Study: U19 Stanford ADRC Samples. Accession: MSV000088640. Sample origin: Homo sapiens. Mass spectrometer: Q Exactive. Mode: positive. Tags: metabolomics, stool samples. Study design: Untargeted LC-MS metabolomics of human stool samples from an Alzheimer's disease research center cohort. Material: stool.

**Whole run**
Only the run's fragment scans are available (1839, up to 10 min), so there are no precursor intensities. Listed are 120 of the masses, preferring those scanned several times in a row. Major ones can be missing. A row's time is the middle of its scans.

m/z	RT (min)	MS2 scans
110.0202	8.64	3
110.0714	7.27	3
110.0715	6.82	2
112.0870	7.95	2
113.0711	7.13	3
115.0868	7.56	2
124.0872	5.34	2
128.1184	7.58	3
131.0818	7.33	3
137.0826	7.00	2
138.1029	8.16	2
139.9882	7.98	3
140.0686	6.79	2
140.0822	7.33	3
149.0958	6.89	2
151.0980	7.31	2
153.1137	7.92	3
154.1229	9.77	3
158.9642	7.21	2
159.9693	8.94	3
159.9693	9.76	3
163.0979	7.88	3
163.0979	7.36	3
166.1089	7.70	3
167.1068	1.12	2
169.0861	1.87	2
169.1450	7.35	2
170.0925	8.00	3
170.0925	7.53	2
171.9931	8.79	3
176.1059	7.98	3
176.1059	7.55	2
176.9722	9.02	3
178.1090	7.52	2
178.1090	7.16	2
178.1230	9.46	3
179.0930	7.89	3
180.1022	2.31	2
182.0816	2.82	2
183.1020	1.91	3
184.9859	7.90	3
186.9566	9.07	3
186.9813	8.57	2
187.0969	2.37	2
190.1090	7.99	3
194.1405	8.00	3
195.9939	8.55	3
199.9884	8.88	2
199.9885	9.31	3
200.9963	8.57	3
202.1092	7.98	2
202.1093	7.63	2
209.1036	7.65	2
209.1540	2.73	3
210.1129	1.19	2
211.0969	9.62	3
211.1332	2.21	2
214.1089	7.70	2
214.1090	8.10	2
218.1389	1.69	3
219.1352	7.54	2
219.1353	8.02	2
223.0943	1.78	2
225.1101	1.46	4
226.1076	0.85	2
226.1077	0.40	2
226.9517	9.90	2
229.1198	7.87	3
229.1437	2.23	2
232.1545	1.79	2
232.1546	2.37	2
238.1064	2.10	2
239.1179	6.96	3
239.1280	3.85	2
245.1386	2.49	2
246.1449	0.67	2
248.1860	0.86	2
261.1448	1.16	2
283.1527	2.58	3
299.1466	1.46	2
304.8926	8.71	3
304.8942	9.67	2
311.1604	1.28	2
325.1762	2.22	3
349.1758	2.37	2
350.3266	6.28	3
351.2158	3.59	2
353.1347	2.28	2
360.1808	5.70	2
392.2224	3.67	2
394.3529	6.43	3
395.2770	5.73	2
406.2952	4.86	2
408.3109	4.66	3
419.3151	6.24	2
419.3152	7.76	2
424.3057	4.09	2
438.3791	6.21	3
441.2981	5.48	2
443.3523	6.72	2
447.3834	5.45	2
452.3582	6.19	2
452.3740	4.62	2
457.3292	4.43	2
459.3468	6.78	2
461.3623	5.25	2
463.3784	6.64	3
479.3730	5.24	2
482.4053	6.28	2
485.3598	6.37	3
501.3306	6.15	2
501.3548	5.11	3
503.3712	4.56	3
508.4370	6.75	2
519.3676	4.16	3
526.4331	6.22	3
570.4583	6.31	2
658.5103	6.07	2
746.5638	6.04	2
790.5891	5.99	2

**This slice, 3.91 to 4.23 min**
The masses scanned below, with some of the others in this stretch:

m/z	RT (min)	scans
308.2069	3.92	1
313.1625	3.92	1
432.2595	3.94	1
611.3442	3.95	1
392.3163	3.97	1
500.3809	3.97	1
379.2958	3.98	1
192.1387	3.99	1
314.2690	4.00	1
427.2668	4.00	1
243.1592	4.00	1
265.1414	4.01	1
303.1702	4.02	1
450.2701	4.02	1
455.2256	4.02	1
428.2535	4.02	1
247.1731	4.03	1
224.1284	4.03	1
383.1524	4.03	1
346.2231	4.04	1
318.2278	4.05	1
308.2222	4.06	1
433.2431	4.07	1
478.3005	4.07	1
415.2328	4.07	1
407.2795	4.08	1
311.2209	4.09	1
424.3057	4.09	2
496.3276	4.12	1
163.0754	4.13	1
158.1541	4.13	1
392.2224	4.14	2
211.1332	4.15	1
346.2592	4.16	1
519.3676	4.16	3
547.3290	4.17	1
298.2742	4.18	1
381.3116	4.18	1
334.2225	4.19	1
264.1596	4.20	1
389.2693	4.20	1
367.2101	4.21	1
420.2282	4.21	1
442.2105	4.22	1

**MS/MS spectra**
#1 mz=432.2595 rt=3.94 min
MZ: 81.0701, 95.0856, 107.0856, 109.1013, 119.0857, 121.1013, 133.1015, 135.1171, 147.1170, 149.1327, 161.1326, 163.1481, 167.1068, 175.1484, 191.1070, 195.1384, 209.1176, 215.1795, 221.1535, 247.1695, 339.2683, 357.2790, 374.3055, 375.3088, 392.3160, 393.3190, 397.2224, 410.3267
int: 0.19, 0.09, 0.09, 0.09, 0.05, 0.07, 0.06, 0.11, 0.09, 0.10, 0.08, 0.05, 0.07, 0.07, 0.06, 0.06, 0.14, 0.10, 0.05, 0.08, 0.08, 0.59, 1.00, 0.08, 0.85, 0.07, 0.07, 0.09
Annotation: Ion formula C21H38NO8+; adduct and structure open. A better scan would help confirm this. Some main peaks are unassigned, so the spectrum may be mixed.

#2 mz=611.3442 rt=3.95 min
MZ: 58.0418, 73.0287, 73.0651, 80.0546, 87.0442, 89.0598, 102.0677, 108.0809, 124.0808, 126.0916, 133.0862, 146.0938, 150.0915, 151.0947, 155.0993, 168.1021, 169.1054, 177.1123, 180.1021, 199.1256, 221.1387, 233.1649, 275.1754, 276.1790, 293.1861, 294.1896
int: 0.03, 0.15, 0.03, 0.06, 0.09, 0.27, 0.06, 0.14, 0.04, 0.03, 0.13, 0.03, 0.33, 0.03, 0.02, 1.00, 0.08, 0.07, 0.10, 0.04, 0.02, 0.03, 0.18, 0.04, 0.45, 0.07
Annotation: Tentative composition C33H47N4O7+. Confidence 0.85. Class: Tetrapyrroles and derivatives.
Peaks: 293.1861 C16H25N2O3+; 275.1754 C16H23N2O2+; 180.1021 C10H14NO2+; 168.1021 C9H14NO2+; 150.0915 C9H12NO+; 108.0809 C7H10N+; 87.0442 C4H7O2+; 73.0287 C3H5O2+

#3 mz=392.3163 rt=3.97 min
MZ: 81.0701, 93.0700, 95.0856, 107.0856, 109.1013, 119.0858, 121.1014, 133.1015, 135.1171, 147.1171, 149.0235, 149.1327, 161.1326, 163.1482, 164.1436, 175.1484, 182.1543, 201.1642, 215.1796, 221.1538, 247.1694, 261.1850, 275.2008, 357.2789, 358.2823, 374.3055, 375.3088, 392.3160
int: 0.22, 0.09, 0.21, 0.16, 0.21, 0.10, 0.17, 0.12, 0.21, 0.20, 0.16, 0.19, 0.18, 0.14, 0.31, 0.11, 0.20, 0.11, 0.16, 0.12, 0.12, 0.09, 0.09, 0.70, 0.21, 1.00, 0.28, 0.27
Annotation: Ion formula C24H42NO3+; adduct and structure open. Confidence 1.00. Class: Steroids and steroid derivatives.
Peaks: 392.3160 precursor; 374.3055 C24H40NO2+ loss of H2O; 357.2789 C24H37O2+ loss of H2O + NH3; 275.2008 C18H27O2+ loss of C6H15NO; 261.1850 C17H25O2+ loss of C7H17NO; 247.1694 C16H23O2+ loss of C8H19NO; 221.1538 C14H21O2+ loss of C10H21NO; 215.1796 C16H23+ loss of C8H19NO3; 201.1642 C15H21+ loss of C9H21NO3; 182.1543 C11H20NO+; 175.1484 C13H19+; 164.1436 C11H18N+; 163.1482 C12H19+; 161.1326 C12H17+; 149.1327 C11H17+; 149.0235 C8H5O3+; 147.1171 C11H15+; 135.1171 C10H15+; 133.1015 C10H13+; 121.1014 C9H13+; 119.0858 C9H11+; 109.1013 C8H13+; 107.0856 C8H11+; 95.0856 C7H11+; 93.0700 C7H9+; 81.0701 C6H9+

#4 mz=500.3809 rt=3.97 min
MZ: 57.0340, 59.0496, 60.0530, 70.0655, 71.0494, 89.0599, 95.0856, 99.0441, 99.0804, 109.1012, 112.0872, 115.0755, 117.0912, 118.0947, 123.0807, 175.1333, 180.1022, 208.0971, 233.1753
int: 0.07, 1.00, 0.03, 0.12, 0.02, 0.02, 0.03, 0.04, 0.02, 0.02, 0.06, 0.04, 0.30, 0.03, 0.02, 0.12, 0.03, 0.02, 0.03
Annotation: Tentatively PPG (8), CC(O)COC(C)COC(C)COC(C)COC(C)COC(C)COC(C)COC(C)CO (C24H50O9, [M+NH4]+). Confidence 0.69. Class: Organooxygen compounds.
Peaks: 175.1333 C9H19O3+; 117.0912 C6H13O2+; 115.0755 C6H11O2+; 59.0496 C3H7O+; 57.0340 C3H5O+
Structure candidates for C24H50O9 [M+NH4]+, most likely first: PPG (8), CC(O)COC(C)COC(C)COC(C)COC(C)COC(C)COC(C)COC(C)CO (0.69); CC(O)COC(C)COC(C)COC(C)COCC(C)OCC(C)OCC(C)OCC(C)O (0.06); none of these (0.25)

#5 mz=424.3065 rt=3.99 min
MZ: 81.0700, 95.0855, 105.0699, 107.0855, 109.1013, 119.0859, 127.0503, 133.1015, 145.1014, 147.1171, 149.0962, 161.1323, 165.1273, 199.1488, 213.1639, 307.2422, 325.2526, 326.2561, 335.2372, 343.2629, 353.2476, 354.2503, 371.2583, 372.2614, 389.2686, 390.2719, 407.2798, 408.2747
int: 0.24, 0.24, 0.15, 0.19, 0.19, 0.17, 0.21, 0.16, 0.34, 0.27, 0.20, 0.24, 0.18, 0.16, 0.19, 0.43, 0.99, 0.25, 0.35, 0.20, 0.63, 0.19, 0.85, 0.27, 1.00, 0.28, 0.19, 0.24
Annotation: Ion formula C24H42NO5+; adduct and structure open. Confidence 1.00.
Peaks: 408.2747 C23H38NO5+ loss of CH4; 407.2798 C24H39O5+ loss of NH3; 389.2686 C24H37O4+ loss of H2O + NH3; 371.2583 C24H35O3+ loss of 2 H2O + NH3; 353.2476 C24H33O2+; 343.2629 C23H35O2+; 335.2372 C24H31O+; 325.2526 C23H33O+; 307.2422 C23H31+; 213.1639 C16H21+; 199.1488 C15H19+; 165.1273 C11H17O+; 161.1323 C12H17+; 149.0962 C10H13O+; 147.1171 C11H15+; 145.1014 C11H13+; 133.1015 C10H13+; 119.0859 C9H11+; 109.1013 C8H13+; 107.0855 C8H11+; 105.0699 C8H9+; 95.0855 C7H11+; 81.0700 C6H9+

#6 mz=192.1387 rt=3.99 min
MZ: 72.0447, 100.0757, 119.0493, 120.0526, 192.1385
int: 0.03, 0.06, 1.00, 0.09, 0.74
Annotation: DEET, C12H17NO, [M+H]+, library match (level 2). SMILES C(C)N(CC)C(=O)c1cccc(C)c1. Compound class: Benzenoids > Benzene and substituted derivatives.
Peaks: 192.1385 precursor; 119.0493 C8H7O+ loss of C4H11N; 100.0757 C5H10NO+ loss of C7H8; 72.0447 C3H6NO+ loss of C9H12

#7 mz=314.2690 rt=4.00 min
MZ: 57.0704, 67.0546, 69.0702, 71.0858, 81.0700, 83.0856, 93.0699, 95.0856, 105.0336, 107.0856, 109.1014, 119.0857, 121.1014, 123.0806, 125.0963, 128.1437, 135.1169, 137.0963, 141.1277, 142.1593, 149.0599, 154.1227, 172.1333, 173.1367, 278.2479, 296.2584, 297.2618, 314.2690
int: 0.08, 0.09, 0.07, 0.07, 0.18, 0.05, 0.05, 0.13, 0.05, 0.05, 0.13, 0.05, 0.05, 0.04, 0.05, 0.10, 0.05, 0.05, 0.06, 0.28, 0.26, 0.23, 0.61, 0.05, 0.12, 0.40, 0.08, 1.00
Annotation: Ion formula C18H36NO3+; adduct and structure open. Confidence 0.99.
Peaks: 314.2690 precursor; 296.2584 C18H34NO2+ loss of H2O; 278.2479 C18H32NO+ loss of 2 H2O; 172.1333 C9H18NO2+ loss of C9H18O; 154.1227 C9H16NO+ loss of C9H20O2; 142.1593 C9H20N+ loss of C9H16O3; 141.1277 C9H17O+ loss of C9H19NO2; 137.0963 C9H13O+; 135.1169 C10H15+; 128.1437 C8H18N+ loss of C10H18O3; 125.0963 C8H13O+ loss of C10H23NO2; 123.0806 C8H11O+; 121.1014 C9H13+; 119.0857 C9H11+; 109.1014 C8H13+; 107.0856 C8H11+; 105.0336 C7H5O+; 95.0856 C7H11+; 93.0699 C7H9+; 83.0856 C6H11+; 81.0700 C6H9+; 71.0858 C5H11+; 69.0702 C5H9+; 67.0546 C5H7+; 57.0704 C4H9+

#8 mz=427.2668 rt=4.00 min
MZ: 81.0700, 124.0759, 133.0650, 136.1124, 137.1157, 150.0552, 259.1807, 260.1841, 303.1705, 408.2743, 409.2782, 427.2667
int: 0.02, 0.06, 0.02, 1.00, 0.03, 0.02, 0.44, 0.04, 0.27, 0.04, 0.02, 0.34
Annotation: Ion formula C21H40NaO7+; adduct and structure open. This ion alone may not settle the call. Some main peaks are unassigned, so the spectrum may be mixed.

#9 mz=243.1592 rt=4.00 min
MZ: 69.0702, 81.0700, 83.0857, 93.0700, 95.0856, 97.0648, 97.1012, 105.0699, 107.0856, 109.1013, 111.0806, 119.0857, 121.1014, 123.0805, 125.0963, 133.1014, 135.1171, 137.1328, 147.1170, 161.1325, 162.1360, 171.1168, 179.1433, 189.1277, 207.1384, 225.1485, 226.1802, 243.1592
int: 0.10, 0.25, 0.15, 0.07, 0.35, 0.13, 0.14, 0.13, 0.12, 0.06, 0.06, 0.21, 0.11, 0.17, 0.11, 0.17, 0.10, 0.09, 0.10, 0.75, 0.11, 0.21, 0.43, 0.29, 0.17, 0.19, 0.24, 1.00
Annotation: Likely formula C13H22O4 ([M+H]+, ion C13H23O4+). Confidence 0.94. Class: Fatty Acyls.
Peaks: 243.1592 precursor; 225.1485 C13H21O3+ loss of H2O; 207.1384 C13H19O2+ loss of 2 H2O; 189.1277 C13H17O+ loss of 3 H2O; 179.1433 C12H19O+ loss of CH2O2 + H2O; 171.1168 C13H15+; 161.1325 C12H17+; 147.1170 C11H15+; 137.1328 C10H17+ loss of C3H6O4; 135.1171 C10H15+ loss of C3H8O4; 133.1014 C10H13+; 125.0963 C8H13O+ loss of C5H10O3; 123.0805 C8H11O+ loss of C5H12O3; 121.1014 C9H13+ loss of C4H10O4; 119.0857 C9H11+; 111.0806 C7H11O+ loss of C6H12O3; 109.1013 C8H13+ loss of C5H10O4; 107.0856 C8H11+ loss of C5H12O4; 105.0699 C8H9+; 97.1012 C7H13+ loss of C6H10O4; 97.0648 C6H9O+ loss of C7H14O3; 95.0856 C7H11+ loss of C6H12O4; 93.0700 C7H9+ loss of C6H14O4; 83.0857 C6H11+ loss of C7H12O4; 81.0700 C6H9+ loss of C7H14O4; 69.0702 C5H9+ loss of C8H14O4

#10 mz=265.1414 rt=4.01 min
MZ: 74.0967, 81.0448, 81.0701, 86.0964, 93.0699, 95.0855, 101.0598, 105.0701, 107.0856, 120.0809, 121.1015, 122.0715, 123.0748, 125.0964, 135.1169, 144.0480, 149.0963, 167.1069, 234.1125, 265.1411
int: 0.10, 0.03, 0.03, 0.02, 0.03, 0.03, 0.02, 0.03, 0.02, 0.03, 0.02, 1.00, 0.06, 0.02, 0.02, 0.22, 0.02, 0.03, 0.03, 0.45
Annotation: Comes out with scan 9, and together they fit one molecule, C13H22O4, as [M+H]+ there and [M+Na]+ here. The ion is then C13H22NaO4+.

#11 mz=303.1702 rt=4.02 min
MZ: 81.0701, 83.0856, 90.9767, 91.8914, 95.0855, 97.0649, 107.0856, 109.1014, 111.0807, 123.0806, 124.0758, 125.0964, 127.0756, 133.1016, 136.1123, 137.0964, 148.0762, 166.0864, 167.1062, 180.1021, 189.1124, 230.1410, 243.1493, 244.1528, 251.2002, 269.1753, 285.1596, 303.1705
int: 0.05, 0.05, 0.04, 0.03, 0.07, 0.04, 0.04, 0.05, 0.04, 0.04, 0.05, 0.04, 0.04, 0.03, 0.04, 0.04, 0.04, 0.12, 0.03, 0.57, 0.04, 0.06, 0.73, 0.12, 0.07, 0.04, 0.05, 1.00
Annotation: Ion formula C17H23N2O3+; adduct and structure open. Confidence 0.98. Class: Tetrapyrroles and derivatives.
Peaks: 303.1705 precursor; 285.1596 C17H21N2O2+ loss of H2O; 243.1493 C15H19N2O+ loss of C2H4O2; 180.1021 C10H14NO2+ loss of C7H9NO; 167.1062 C10H15O2+ loss of C7H8N2O; 166.0864 C9H12NO2+ loss of C8H11NO; 148.0762 C9H10NO+ loss of C8H13NO2; 137.0964 C9H13O+ loss of C8H10N2O2; 136.1123 C9H14N+ loss of C8H9NO3; 133.1016 C10H13+ loss of C7H10N2O3; 127.0756 C7H11O2+ loss of C10H12N2O; 125.0964 C8H13O+ loss of C9H10N2O2; 124.0758 C7H10NO+ loss of C10H13NO2; 123.0806 C8H11O+ loss of C9H12N2O2; 111.0807 C7H11O+ loss of C10H12N2O2; 109.1014 C8H13+ loss of C9H10N2O3; 107.0856 C8H11+ loss of C9H12N2O3; 97.0649 C6H9O+; 95.0855 C7H11+; 83.0856 C6H11+; 81.0701 C6H9+

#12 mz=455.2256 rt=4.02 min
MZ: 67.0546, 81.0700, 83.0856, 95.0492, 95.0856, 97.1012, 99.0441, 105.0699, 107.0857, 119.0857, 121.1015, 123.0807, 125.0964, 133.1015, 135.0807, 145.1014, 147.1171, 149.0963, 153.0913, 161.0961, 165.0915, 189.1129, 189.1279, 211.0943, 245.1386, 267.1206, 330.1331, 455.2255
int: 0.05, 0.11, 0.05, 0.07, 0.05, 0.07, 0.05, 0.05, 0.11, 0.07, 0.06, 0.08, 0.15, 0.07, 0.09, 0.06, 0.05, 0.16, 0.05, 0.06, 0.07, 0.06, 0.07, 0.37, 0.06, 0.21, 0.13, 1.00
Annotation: Tentative composition C21H36NaO9+.
Peaks: 455.2255 precursor; 267.1206 C12H20NaO5+ loss of C9H16O4; 245.1386 C12H21O5+; 211.0943 C9H16NaO4+; 189.1279 C13H17O+; 189.1129 C9H17O4+; 165.0915 C10H13O2+; 161.0961 C11H13O+; 153.0913 C9H13O2+; 149.0963 C10H13O+; 147.1171 C11H15+; 145.1014 C11H13+; 135.0807 C9H11O+; 133.1015 C10H13+; 125.0964 C8H13O+; 123.0807 C8H11O+; 121.1015 C9H13+; 119.0857 C9H11+; 107.0857 C8H11+; 105.0699 C8H9+; 99.0441 C5H7O2+; 97.1012 C7H13+; 95.0856 C7H11+; 95.0492 C6H7O+; 83.0856 C6H11+; 81.0700 C6H9+; 67.0546 C5H7+

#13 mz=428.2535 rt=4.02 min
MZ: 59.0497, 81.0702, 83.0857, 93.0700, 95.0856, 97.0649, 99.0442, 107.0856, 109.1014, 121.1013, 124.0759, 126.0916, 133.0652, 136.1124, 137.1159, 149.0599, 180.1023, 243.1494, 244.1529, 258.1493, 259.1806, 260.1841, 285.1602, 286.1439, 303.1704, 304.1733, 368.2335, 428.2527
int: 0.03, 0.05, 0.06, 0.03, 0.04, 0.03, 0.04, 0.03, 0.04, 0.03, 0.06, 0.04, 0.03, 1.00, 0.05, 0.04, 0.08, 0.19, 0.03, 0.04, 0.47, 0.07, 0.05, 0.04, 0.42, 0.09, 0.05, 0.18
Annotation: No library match. No formula scored well. Fragments with one fitting formula: 136.1124 C9H14N+, 124.0759 C7H10NO+, 83.0857 C6H11+, 81.0702 C6H9+.

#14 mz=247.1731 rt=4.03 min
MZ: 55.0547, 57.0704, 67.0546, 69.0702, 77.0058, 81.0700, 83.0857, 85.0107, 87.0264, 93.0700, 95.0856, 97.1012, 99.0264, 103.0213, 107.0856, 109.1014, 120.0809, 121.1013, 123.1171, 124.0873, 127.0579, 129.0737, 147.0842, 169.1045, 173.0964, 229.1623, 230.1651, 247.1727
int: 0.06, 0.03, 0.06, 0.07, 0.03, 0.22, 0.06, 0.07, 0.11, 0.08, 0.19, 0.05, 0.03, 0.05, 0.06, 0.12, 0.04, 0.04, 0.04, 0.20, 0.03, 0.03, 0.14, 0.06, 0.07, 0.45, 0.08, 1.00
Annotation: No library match. No formula scored well. Precursor loses H2O to 229.1623. Fragments with one fitting formula: 97.1012 C7H13+, 83.0857 C6H11+, 69.0702 C5H9+, 57.0704 C4H9+, 55.0547 C4H7+.

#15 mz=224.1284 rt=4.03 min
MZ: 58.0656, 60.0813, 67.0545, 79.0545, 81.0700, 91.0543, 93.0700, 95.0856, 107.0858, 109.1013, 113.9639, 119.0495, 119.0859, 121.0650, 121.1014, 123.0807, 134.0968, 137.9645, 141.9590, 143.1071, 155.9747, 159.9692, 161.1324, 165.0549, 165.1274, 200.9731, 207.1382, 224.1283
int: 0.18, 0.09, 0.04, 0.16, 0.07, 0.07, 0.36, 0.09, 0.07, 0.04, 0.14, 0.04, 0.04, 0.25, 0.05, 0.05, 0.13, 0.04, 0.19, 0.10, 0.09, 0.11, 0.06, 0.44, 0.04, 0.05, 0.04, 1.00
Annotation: Ion formula C12H18NO3+; adduct and structure open. Confidence 0.98.
Peaks: 224.1283 precursor; 165.1274 C11H17O+ loss of CHNO2; 165.0549 C9H9O3+ loss of C3H9N; 143.1071 C8H15O2+ loss of C4H3NO; 134.0968 C9H12N+ loss of C3H6O3; 123.0807 C8H11O+ loss of C4H7NO2; 121.1014 C9H13+ loss of C3H5NO3; 121.0650 C8H9O+ loss of C4H9NO2; 119.0859 C9H11+ loss of C3H7NO3; 119.0495 C8H7O+ loss of C4H11NO2; 109.1013 C8H13+ loss of C4H5NO3; 107.0858 C8H11+ loss of C4H7NO3; 95.0856 C7H11+ loss of C5H7NO3; 93.0700 C7H9+ loss of C5H9NO3; 91.0543 C7H7+ loss of C5H11NO3; 81.0700 C6H9+ loss of C6H9NO3; 79.0545 C6H7+ loss of C6H11NO3; 67.0545 C5H7+ loss of C7H11NO3; 60.0813 C3H10N+ loss of C9H8O3; 58.0656 C3H8N+ loss of C9H10O3

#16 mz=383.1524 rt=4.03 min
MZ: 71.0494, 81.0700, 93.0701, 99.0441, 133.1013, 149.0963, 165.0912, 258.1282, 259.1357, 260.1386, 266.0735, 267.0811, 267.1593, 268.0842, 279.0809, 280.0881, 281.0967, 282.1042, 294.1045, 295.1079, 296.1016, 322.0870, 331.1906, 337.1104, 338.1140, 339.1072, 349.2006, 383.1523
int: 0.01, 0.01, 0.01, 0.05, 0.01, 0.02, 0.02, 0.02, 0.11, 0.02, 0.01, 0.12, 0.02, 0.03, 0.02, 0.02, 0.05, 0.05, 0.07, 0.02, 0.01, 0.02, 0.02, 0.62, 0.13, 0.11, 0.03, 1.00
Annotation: Likely formula C22H23ClN2O2 ([M+H]+, ion C22H24ClN2O2+). Confidence 0.99. Class: Benzazepines.
Peaks: 383.1523 precursor; 337.1104 C20H18ClN2O+ loss of C2H6O; 294.1045 C19H17ClN+ loss of C3H7NO2; 282.1042 C18H17ClN+ loss of C4H7NO2; 267.0811 C17H14ClN+•; 259.1357 C19H17N+•; 99.0441 C5H7O2+

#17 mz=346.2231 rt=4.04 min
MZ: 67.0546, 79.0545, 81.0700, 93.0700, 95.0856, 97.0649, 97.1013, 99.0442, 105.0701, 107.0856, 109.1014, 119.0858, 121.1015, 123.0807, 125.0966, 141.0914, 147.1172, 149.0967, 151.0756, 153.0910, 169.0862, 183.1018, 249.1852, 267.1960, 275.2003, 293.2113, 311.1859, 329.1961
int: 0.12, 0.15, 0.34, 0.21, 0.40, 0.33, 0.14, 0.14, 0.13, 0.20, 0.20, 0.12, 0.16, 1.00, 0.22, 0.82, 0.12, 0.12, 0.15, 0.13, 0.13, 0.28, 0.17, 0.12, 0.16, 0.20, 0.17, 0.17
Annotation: Likely formula C17H28O6 ([M+NH4]+, ion C17H32NO6+). Confidence 0.89.
Peaks: 329.1961 C17H29O6+ loss of NH3; 311.1859 C17H27O5+ loss of H2O + NH3; 267.1960 C16H27O3+ loss of CH5NO3; 249.1852 C16H25O2+; 183.1018 C10H15O3+ loss of C7H17NO3; 169.0862 C9H13O3+ loss of C8H19NO3; 153.0910 C9H13O2+ loss of C8H19NO4; 151.0756 C9H11O2+; 149.0967 C10H13O+; 147.1172 C11H15+; 141.0914 C8H13O2+; 125.0966 C8H13O+; 123.0807 C8H11O+; 121.1015 C9H13+; 119.0858 C9H11+; 109.1014 C8H13+; 107.0856 C8H11+; 105.0701 C8H9+; 99.0442 C5H7O2+; 97.1013 C7H13+; 97.0649 C6H9O+; 95.0856 C7H11+; 93.0700 C7H9+; 81.0700 C6H9+; 79.0545 C6H7+; 67.0546 C5H7+

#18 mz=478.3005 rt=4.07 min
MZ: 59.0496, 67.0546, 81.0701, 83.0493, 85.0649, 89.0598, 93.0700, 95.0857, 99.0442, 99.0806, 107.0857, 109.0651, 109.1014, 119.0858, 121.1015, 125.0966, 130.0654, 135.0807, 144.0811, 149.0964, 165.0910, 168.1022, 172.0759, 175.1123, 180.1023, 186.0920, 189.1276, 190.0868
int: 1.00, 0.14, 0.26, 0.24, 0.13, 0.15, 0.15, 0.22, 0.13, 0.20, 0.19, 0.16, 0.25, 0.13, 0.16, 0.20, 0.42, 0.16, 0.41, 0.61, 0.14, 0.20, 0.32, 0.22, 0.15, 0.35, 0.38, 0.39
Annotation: Tentative composition C23H44NO9+. A better scan would help confirm this. Confidence 0.56.
Peaks: 190.0868 C11H12NO2+; 189.1276 C13H17O+; 186.0920 C12H12NO+; 180.1023 C10H14NO2+; 175.1123 C12H15O+; 172.0759 C11H10NO+; 168.1022 C9H14NO2+; 165.0910 C10H13O2+; 149.0964 C10H13O+; 135.0807 C9H11O+; 125.0966 C8H13O+; 121.1015 C9H13+; 119.0858 C9H11+; 109.1014 C8H13+; 109.0651 C7H9O+; 107.0857 C8H11+; 99.0806 C6H11O+; 99.0442 C5H7O2+; 95.0857 C7H11+; 93.0700 C7H9+; 89.0598 C4H9O2+; 85.0649 C5H9O+; 83.0493 C5H7O+; 81.0701 C6H9+; 67.0546 C5H7+; 59.0496 C3H7O+

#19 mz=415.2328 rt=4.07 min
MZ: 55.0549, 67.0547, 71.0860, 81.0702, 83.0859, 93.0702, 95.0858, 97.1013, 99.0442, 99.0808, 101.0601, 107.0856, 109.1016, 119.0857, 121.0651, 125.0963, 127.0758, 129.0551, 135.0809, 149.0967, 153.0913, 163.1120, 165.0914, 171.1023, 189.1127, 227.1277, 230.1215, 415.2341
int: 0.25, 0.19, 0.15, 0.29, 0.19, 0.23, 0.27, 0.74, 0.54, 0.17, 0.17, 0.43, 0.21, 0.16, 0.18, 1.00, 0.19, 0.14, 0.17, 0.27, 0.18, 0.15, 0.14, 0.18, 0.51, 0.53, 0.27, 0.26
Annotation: Ion formula C21H35O8+; adduct and structure open. A better scan would help confirm this. Confidence 0.91.
Peaks: 415.2341 precursor; 227.1277 C12H19O4+ loss of C9H16O4; 189.1127 C9H17O4+; 171.1023 C9H15O3+; 165.0914 C10H13O2+; 163.1120 C11H15O+; 153.0913 C9H13O2+; 149.0967 C10H13O+; 135.0809 C9H11O+; 129.0551 C6H9O3+; 127.0758 C7H11O2+; 125.0963 C8H13O+; 121.0651 C8H9O+; 119.0857 C9H11+; 109.1016 C8H13+; 107.0856 C8H11+; 101.0601 C5H9O2+; 99.0808 C6H11O+; 99.0442 C5H7O2+; 97.1013 C7H13+; 95.0858 C7H11+; 93.0702 C7H9+; 83.0859 C6H11+; 81.0702 C6H9+; 71.0860 C5H11+; 67.0547 C5H7+; 55.0549 C4H7+

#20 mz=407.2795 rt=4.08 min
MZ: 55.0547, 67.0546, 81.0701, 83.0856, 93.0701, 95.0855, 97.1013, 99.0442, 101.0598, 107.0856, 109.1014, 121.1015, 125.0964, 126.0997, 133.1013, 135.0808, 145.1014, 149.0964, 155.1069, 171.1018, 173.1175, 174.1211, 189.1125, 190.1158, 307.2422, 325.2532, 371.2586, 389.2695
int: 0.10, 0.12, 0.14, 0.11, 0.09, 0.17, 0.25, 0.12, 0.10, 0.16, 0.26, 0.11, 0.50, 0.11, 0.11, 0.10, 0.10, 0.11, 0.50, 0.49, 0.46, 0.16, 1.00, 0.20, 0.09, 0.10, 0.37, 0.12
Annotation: Tentative composition C24H39O5+. Confidence 0.78.
Peaks: 389.2695 C24H37O4+ loss of H2O; 371.2586 C24H35O3+ loss of 2 H2O; 325.2532 C23H33O+; 307.2422 C23H31+; 189.1125 C9H17O4+; 173.1175 C9H17O3+; 171.1018 C9H15O3+; 155.1069 C9H15O2+; 149.0964 C10H13O+; 145.1014 C11H13+; 135.0808 C9H11O+; 133.1013 C10H13+; 125.0964 C8H13O+; 121.1015 C9H13+; 109.1014 C8H13+; 107.0856 C8H11+; 101.0598 C5H9O2+; 99.0442 C5H7O2+; 97.1013 C7H13+; 95.0855 C7H11+; 93.0701 C7H9+; 83.0856 C6H11+; 81.0701 C6H9+; 67.0546 C5H7+; 55.0547 C4H7+

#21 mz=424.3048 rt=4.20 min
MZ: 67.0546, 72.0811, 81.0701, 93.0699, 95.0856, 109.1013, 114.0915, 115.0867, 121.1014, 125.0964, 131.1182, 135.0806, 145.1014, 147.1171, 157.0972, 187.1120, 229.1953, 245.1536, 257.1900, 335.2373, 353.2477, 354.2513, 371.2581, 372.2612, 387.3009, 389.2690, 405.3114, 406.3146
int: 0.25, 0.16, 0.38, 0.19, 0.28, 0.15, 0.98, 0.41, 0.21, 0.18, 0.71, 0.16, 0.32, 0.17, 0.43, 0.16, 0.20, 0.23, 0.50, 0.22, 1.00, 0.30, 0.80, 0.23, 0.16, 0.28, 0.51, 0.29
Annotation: Tentative composition C24H42NO5+. A better scan would help confirm this. Confidence 0.74.
Peaks: 389.2690 C24H37O4+ loss of H2O + NH3; 371.2581 C24H35O3+ loss of 2 H2O + NH3; 353.2477 C24H33O2+; 335.2373 C24H31O+; 229.1953 C17H25+ loss of C7H17NO5; 187.1120 C13H15O+; 147.1171 C11H15+; 145.1014 C11H13+; 135.0806 C9H11O+; 125.0964 C8H13O+; 121.1014 C9H13+; 109.1013 C8H13+; 95.0856 C7H11+; 93.0699 C7H9+; 81.0701 C6H9+; 67.0546 C5H7+

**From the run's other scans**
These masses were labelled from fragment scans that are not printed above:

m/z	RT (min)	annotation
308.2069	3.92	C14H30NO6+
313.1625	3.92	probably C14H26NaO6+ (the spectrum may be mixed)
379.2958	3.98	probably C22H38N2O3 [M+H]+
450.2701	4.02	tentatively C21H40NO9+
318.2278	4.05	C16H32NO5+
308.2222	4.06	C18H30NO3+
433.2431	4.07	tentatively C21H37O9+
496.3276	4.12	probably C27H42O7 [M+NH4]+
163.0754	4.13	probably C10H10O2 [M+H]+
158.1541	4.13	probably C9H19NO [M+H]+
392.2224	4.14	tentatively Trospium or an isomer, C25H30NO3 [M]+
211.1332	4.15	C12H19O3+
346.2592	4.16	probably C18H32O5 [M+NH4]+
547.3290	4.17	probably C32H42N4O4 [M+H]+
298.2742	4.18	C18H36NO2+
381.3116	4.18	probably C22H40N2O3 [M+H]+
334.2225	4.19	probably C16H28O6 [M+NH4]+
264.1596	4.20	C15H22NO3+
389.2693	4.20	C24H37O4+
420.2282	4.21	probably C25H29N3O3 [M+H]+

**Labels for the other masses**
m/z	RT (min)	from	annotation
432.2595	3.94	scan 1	probably C21H38NO8+ (the spectrum may be mixed)
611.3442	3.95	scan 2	tentatively C33H47N4O7+
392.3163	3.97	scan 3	C24H42NO3+
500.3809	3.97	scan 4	tentatively PPG (8), C24H50O9 [M+NH4]+, usually a lab contaminant
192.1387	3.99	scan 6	putatively DEET, C12H17NO [M+H]+
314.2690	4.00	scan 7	C18H36NO3+
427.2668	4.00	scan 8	probably C21H40NaO7+ (the spectrum may be mixed)
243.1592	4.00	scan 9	probably C13H22O4 [M+H]+
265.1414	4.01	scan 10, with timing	probably [M+Na]+ of the molecule that gives 243.1592 (C13H22O4)
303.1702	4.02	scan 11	C17H23N2O3+
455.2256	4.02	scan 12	tentatively C21H36NaO9+
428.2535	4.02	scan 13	no label
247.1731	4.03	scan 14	no label
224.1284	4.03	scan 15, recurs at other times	C12H18NO3+ (perhaps background, or a peak's tail)
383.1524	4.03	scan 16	probably C22H23ClN2O2 [M+H]+
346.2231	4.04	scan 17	probably C17H28O6 [M+NH4]+
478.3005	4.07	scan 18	tentatively C23H44NO9+
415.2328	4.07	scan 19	probably C21H35O8+
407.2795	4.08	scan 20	tentatively C24H39O5+
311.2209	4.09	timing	probably [M+H-H2O]+ of the molecule that gives 346.2592 (C18H32O5)
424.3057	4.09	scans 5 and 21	C24H42NO5+
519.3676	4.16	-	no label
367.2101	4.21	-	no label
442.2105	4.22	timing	probably [M+Na]+ of the molecule that gives 420.2282 (C25H29N3O3)

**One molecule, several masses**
- At 4.00 min, 2 masses probably come from one molecule, C13H22O4: 243.1592 [M+H]+ and 265.1414 [M+Na]+.
- At 4.16 min, 2 masses probably come from one molecule, C18H32O5: 346.2592 [M+NH4]+ and 311.2209 [M+H-H2O]+.
- At 4.21 min, 2 masses probably come from one molecule, C25H29N3O3: 420.2282 [M+H]+ and 442.2105 [M+Na]+.